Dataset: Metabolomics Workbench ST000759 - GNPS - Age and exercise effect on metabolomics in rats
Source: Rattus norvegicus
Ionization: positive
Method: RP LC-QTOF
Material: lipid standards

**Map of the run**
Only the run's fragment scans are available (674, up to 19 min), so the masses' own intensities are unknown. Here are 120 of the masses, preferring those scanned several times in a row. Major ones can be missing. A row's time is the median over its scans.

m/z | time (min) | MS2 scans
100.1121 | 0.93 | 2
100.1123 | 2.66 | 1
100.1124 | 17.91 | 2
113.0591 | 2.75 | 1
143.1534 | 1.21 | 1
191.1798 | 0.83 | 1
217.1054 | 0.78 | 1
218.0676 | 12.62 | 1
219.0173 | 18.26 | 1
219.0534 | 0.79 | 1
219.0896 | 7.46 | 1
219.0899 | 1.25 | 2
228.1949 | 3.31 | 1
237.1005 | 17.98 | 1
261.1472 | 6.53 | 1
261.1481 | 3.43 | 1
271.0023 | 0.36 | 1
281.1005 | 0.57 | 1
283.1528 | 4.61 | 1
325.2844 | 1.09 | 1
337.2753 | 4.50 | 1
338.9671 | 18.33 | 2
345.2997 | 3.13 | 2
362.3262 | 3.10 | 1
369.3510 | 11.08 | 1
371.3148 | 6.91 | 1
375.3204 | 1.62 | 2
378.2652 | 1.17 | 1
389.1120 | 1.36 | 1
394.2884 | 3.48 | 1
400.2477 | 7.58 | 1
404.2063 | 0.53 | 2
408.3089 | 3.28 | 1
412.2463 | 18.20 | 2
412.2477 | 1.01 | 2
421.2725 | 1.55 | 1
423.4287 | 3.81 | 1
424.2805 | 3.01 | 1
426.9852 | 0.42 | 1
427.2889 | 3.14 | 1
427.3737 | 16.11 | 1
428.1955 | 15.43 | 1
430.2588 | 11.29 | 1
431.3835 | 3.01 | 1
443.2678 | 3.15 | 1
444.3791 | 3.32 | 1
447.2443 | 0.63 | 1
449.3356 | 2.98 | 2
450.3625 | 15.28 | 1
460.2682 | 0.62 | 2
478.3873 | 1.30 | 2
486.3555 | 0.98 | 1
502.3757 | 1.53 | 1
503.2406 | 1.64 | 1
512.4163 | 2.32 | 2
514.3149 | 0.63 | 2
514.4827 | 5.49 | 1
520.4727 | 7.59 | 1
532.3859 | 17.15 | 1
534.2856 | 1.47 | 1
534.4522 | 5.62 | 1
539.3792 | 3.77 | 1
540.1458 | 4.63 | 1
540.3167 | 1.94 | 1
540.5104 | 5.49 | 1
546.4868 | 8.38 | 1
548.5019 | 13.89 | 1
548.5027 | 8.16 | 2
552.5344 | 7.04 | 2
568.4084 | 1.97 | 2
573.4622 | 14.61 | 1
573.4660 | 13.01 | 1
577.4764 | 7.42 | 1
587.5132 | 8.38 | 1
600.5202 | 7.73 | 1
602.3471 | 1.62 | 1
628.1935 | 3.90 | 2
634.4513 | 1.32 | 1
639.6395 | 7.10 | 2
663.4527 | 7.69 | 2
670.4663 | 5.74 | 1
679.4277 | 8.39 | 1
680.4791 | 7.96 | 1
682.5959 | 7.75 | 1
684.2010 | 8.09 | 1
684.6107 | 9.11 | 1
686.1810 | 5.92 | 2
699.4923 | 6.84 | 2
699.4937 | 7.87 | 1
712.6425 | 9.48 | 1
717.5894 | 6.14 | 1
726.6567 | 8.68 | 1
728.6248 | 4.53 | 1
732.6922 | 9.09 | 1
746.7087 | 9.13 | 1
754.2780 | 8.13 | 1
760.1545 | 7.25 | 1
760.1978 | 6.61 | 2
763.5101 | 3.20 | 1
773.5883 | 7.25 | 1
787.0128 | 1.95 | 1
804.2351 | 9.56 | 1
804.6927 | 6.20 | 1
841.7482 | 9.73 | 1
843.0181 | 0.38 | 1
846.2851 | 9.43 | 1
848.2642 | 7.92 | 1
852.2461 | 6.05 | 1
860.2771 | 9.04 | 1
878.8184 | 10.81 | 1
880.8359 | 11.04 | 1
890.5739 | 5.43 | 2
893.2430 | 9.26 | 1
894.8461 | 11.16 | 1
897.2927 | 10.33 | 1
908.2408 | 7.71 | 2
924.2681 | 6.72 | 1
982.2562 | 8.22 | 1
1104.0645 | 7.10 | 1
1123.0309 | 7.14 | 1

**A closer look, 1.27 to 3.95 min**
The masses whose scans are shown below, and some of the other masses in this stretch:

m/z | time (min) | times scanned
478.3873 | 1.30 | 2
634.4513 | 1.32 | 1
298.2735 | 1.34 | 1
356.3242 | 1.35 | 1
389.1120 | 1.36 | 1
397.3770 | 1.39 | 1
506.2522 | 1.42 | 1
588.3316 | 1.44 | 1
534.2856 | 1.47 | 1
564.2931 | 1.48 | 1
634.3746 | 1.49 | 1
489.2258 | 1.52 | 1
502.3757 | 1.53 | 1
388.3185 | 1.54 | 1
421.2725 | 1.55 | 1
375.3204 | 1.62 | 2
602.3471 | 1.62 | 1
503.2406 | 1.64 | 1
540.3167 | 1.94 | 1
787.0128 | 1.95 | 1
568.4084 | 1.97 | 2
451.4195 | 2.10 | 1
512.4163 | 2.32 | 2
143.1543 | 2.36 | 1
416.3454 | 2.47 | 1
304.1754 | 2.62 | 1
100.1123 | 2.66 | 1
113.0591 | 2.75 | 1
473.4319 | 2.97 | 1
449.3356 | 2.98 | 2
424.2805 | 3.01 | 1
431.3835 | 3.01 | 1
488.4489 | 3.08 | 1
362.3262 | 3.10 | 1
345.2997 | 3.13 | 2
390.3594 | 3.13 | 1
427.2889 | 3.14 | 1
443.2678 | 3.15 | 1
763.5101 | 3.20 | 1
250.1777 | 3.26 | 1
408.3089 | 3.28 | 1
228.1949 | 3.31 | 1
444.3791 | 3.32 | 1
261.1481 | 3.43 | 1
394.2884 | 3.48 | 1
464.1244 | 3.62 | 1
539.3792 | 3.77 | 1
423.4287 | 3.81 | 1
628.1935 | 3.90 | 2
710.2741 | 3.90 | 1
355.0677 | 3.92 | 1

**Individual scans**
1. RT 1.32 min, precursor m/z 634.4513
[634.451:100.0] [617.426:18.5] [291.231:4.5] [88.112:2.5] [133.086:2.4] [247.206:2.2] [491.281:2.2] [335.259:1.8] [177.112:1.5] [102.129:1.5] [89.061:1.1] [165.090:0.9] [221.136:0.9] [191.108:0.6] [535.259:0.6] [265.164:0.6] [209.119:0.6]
[M+NH4]+ of C33H60O10; best candidate, uncertain: Nonoxynol-9, CCCCCCCCCc1ccc(OCCOCCOCCOCCOCCOCCOCCOCCOCCO)cc1. Likely class: Phenol ethers.
Chance of each structure for C33H60O10 [M+NH4]+:
- Nonoxynol-9, CCCCCCCCCc1ccc(OCCOCCOCCOCCOCCOCCOCCOCCOCCO)cc1: 0.65
- CCC(C)CCC(CC)c1ccc(OCCOCCOCCOCCOCCOCCOCCOCCOCCO)cc1: 0.07
- CCC(C)CC(C)(CC)c1ccc(OCCOCCOCCOCCOCCOCCOCCOCCOCCO)cc1: 0.06
- CCCCCCC(C)(C)c1ccc(OCCOCCOCCOCCOCCOCCOCCOCCOCCO)cc1: 0.04
- not listed: 0.18
Annotated peaks:
- 89.061 C4H9O2+
- 133.086 C6H13O3+
- 165.090 C10H13O2+
- 177.112 C8H17O4+
- 221.136 C10H21O5+
- 247.206 C17H27O+
- 291.231 C19H31O2+
- 335.259 C21H35O3+
- 491.281 C24H43O10+
- 617.426 C33H61O10+ (loss of NH3)
- 634.451 precursor

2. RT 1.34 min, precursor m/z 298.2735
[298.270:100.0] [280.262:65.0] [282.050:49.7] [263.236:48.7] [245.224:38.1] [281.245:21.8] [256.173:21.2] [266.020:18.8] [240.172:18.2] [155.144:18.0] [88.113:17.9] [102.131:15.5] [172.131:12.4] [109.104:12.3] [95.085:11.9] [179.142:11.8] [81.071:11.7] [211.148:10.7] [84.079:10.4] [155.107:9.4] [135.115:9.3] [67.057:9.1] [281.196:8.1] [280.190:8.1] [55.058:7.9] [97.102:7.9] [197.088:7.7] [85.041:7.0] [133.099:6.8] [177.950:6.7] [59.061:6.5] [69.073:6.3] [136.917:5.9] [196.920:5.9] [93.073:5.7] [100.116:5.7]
Neutral losses: NH3 to 281.245, H2O to 280.262, H2O + NH3 to 263.236. By mass alone: 97.102 C7H13+, 88.113 C5H14N+, 85.041 C3H5N2O+, 84.079 C5H10N+, 81.071 C6H9+, 59.061 C2H7N2+. Often a marker: 84.079 (lysine or pipecolate immonium); isomers are possible.

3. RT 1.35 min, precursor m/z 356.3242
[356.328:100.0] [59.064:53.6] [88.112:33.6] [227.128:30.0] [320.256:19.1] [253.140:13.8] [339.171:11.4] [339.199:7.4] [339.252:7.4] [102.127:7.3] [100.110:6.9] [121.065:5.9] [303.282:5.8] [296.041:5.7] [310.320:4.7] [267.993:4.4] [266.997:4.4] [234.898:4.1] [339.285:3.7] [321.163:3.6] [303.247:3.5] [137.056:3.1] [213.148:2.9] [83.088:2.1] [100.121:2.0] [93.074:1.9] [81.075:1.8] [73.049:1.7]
By mass alone: 102.127 C6H16N+, 100.110 C6H14N+, 88.112 C5H14N+.

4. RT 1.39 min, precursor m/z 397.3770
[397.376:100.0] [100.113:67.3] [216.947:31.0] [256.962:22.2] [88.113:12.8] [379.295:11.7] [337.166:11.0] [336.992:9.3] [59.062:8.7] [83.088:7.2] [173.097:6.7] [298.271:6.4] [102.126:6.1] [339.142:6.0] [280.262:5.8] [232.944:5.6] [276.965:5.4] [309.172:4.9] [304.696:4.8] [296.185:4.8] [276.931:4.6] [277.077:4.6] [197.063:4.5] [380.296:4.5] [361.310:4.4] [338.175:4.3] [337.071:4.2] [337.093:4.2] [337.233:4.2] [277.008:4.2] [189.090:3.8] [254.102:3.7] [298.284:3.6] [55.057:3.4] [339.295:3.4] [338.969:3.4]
By mass alone: 100.113 C6H14N+, 88.113 C5H14N+, 59.062 C2H7N2+.

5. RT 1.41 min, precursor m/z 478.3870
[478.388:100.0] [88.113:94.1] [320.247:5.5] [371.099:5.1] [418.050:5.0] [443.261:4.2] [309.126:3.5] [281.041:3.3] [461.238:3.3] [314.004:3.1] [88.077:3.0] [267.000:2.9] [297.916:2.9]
By mass alone: 88.113 C5H14N+. Candidate ion formulas, none certain: C29H52NO4+ 0.08.

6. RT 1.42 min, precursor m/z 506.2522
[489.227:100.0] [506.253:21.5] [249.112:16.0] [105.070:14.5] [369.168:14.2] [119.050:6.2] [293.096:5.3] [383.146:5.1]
Ion formula probably C30H36NO6+.
Annotated peaks:
- 105.070 C8H9+
- 119.050 C8H7O+
- 249.112 C14H17O4+
- 369.168 C22H25O5+
- 383.146 C22H23O6+
- 489.227 C30H33O6+ (loss of NH3)
- 506.253 precursor

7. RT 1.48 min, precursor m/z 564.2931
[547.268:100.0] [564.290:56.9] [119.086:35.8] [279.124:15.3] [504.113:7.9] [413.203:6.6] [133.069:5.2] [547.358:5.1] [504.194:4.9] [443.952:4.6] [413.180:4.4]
Ion formula probably C33H42NO7+.
Annotated peaks:
- 119.086 C9H11+
- 279.124 C15H19O5+
- 547.268 C33H39O7+ (loss of NH3)
- 564.290 precursor

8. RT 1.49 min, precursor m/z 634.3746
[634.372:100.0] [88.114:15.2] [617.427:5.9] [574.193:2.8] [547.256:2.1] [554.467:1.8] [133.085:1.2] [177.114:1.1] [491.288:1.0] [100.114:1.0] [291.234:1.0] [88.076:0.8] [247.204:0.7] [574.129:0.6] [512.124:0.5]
By mass alone: 88.114 C5H14N+, 88.076 C4H10NO+.

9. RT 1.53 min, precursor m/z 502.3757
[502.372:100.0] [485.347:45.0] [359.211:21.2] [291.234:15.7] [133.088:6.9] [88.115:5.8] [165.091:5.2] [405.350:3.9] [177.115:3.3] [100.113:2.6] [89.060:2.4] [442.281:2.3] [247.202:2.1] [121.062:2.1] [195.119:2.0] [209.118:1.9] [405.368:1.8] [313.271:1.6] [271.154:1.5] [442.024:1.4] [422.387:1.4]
Likely formula C27H48O7 ([M+NH4]+, ion C27H52NO7+).
Chance of each structure for C27H48O7 [M+NH4]+:
- CCCCCCC(C)(C)c1ccc(OCCOCCOCCOCCOCCOCCO)cc1: 0.13
- CCCCCCCCCc1ccc(OCCOCCOCCOCCOCCOCCO)cc1: 0.12
- not listed: 0.75
Annotated peaks:
- 165.091 C10H13O2+
- 209.118 C12H17O3+
- 247.202 C17H27O+
- 485.347 C27H49O7+ (loss of NH3)
- 502.372 precursor

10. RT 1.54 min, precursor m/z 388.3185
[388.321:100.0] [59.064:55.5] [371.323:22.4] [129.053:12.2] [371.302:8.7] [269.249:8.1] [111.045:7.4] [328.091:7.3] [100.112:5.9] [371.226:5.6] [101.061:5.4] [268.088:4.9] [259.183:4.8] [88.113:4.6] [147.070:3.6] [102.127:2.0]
By mass alone: 101.061 C5H9O2+, 100.112 C6H14N+, 88.113 C5H14N+.

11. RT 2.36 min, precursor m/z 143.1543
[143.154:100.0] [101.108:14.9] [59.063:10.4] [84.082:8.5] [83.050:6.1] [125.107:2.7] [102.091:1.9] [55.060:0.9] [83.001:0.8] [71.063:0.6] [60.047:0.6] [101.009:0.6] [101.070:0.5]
Likely formula C8H18N2 ([M+H]+, ion C8H19N2+). Likely class: Organonitrogen compounds.
Chance of each structure for C8H18N2 [M+H]+:
- N,N'-di(propan-2-yl)ethene-1,2-diamine, CC(C)NC=CNC(C)C: 0.06
- N,N'-di(propan-2-yl)ethanimidamide, CC(=NC(C)C)NC(C)C: 0.06
- not listed: 0.88
Annotated peaks:
- 84.082 C5H10N+ (loss of C3H9N)
- 101.108 C5H13N2+ (loss of C3H6)
- 143.154 precursor

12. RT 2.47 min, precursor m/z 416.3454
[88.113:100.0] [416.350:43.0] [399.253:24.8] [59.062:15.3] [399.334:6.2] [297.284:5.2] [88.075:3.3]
By mass alone: 88.113 C5H14N+, 59.062 C2H7N2+.

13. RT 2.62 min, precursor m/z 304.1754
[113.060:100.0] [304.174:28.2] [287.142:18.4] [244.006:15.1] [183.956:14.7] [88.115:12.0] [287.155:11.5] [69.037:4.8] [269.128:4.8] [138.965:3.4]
Ion formula probably C14H26NO6+. This scan alone may not settle the call.
Annotated peaks:
- 113.060 C6H9O2+
- 304.174 precursor

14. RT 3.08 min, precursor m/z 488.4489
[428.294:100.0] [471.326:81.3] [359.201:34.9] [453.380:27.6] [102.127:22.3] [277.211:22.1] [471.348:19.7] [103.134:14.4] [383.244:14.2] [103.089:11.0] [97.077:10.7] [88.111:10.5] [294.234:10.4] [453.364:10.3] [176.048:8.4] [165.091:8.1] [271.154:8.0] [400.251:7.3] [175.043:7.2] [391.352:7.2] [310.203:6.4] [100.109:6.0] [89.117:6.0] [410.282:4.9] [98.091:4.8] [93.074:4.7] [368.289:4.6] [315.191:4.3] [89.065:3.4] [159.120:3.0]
By mass alone: 102.127 C6H16N+, 97.077 C5H9N2+, 88.111 C5H14N+.

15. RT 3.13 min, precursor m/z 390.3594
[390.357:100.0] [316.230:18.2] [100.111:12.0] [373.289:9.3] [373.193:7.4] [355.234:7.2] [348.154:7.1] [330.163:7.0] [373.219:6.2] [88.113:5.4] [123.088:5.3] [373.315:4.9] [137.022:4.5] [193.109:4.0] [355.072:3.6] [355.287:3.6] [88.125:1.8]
By mass alone: 100.111 C6H14N+, 88.113 C5H14N+.

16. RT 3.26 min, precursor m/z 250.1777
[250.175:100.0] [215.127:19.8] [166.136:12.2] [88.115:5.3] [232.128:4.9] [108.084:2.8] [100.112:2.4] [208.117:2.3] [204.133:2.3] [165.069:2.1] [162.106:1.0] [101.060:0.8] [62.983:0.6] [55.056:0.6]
Composition C13H25NNaO2+; not identified further. This ion alone may not settle the call.

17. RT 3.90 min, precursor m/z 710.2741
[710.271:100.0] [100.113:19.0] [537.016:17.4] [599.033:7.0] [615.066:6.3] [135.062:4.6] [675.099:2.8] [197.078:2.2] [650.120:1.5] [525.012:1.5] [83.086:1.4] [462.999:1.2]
By mass alone: 100.113 C6H14N+, 83.086 C6H11+.

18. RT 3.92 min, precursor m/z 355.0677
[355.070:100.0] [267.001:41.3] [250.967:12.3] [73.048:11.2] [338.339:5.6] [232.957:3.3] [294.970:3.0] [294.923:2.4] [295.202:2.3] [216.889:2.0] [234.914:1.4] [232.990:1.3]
Reads as siloxane background ion.

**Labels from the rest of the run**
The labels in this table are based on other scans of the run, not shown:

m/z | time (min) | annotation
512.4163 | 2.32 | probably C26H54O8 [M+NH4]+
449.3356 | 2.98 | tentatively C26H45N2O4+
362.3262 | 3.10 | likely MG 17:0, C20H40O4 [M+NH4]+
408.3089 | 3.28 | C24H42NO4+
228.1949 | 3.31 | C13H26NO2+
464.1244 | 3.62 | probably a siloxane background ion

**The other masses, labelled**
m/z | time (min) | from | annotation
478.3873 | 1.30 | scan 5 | no label
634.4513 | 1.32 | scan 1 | tentatively Nonoxynol-9, C33H60O10 [M+NH4]+, usually a lab contaminant
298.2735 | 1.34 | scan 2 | no label
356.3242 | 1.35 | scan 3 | no label
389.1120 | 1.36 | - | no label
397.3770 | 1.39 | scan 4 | no label
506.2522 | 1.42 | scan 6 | tentatively C30H36NO6+
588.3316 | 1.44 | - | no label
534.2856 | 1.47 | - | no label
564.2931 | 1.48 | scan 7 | tentatively C33H42NO7+
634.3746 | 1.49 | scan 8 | no label
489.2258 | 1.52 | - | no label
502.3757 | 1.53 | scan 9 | probably C27H48O7 [M+NH4]+
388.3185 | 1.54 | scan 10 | no label
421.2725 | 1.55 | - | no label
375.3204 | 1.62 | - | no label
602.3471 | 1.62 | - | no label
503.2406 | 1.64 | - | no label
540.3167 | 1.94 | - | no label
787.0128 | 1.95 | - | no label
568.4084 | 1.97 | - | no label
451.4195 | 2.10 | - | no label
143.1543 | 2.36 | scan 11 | probably C8H18N2 [M+H]+
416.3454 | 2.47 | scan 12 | no label
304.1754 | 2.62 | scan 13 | tentatively C14H26NO6+
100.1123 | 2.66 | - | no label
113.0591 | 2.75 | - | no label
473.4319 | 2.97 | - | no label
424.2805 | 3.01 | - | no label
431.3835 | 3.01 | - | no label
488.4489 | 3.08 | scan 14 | no label
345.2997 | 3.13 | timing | probably [M+H]+ of the molecule that gives 362.3262 (likely MG 17:0)
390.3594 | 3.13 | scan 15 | no label
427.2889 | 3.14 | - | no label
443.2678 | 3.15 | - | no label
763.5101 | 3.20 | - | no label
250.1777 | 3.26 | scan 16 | probably C13H25NNaO2+
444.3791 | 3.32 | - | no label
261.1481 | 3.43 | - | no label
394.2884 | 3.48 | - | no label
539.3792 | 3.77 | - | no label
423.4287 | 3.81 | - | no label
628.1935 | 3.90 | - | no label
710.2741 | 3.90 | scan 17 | no label
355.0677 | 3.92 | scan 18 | probably a siloxane background ion

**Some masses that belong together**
- At 3.10 min, 2 masses probably come from one molecule, likely MG 17:0 (C20H40O4): 362.3262 [M+NH4]+ and 345.2997 [M+H]+.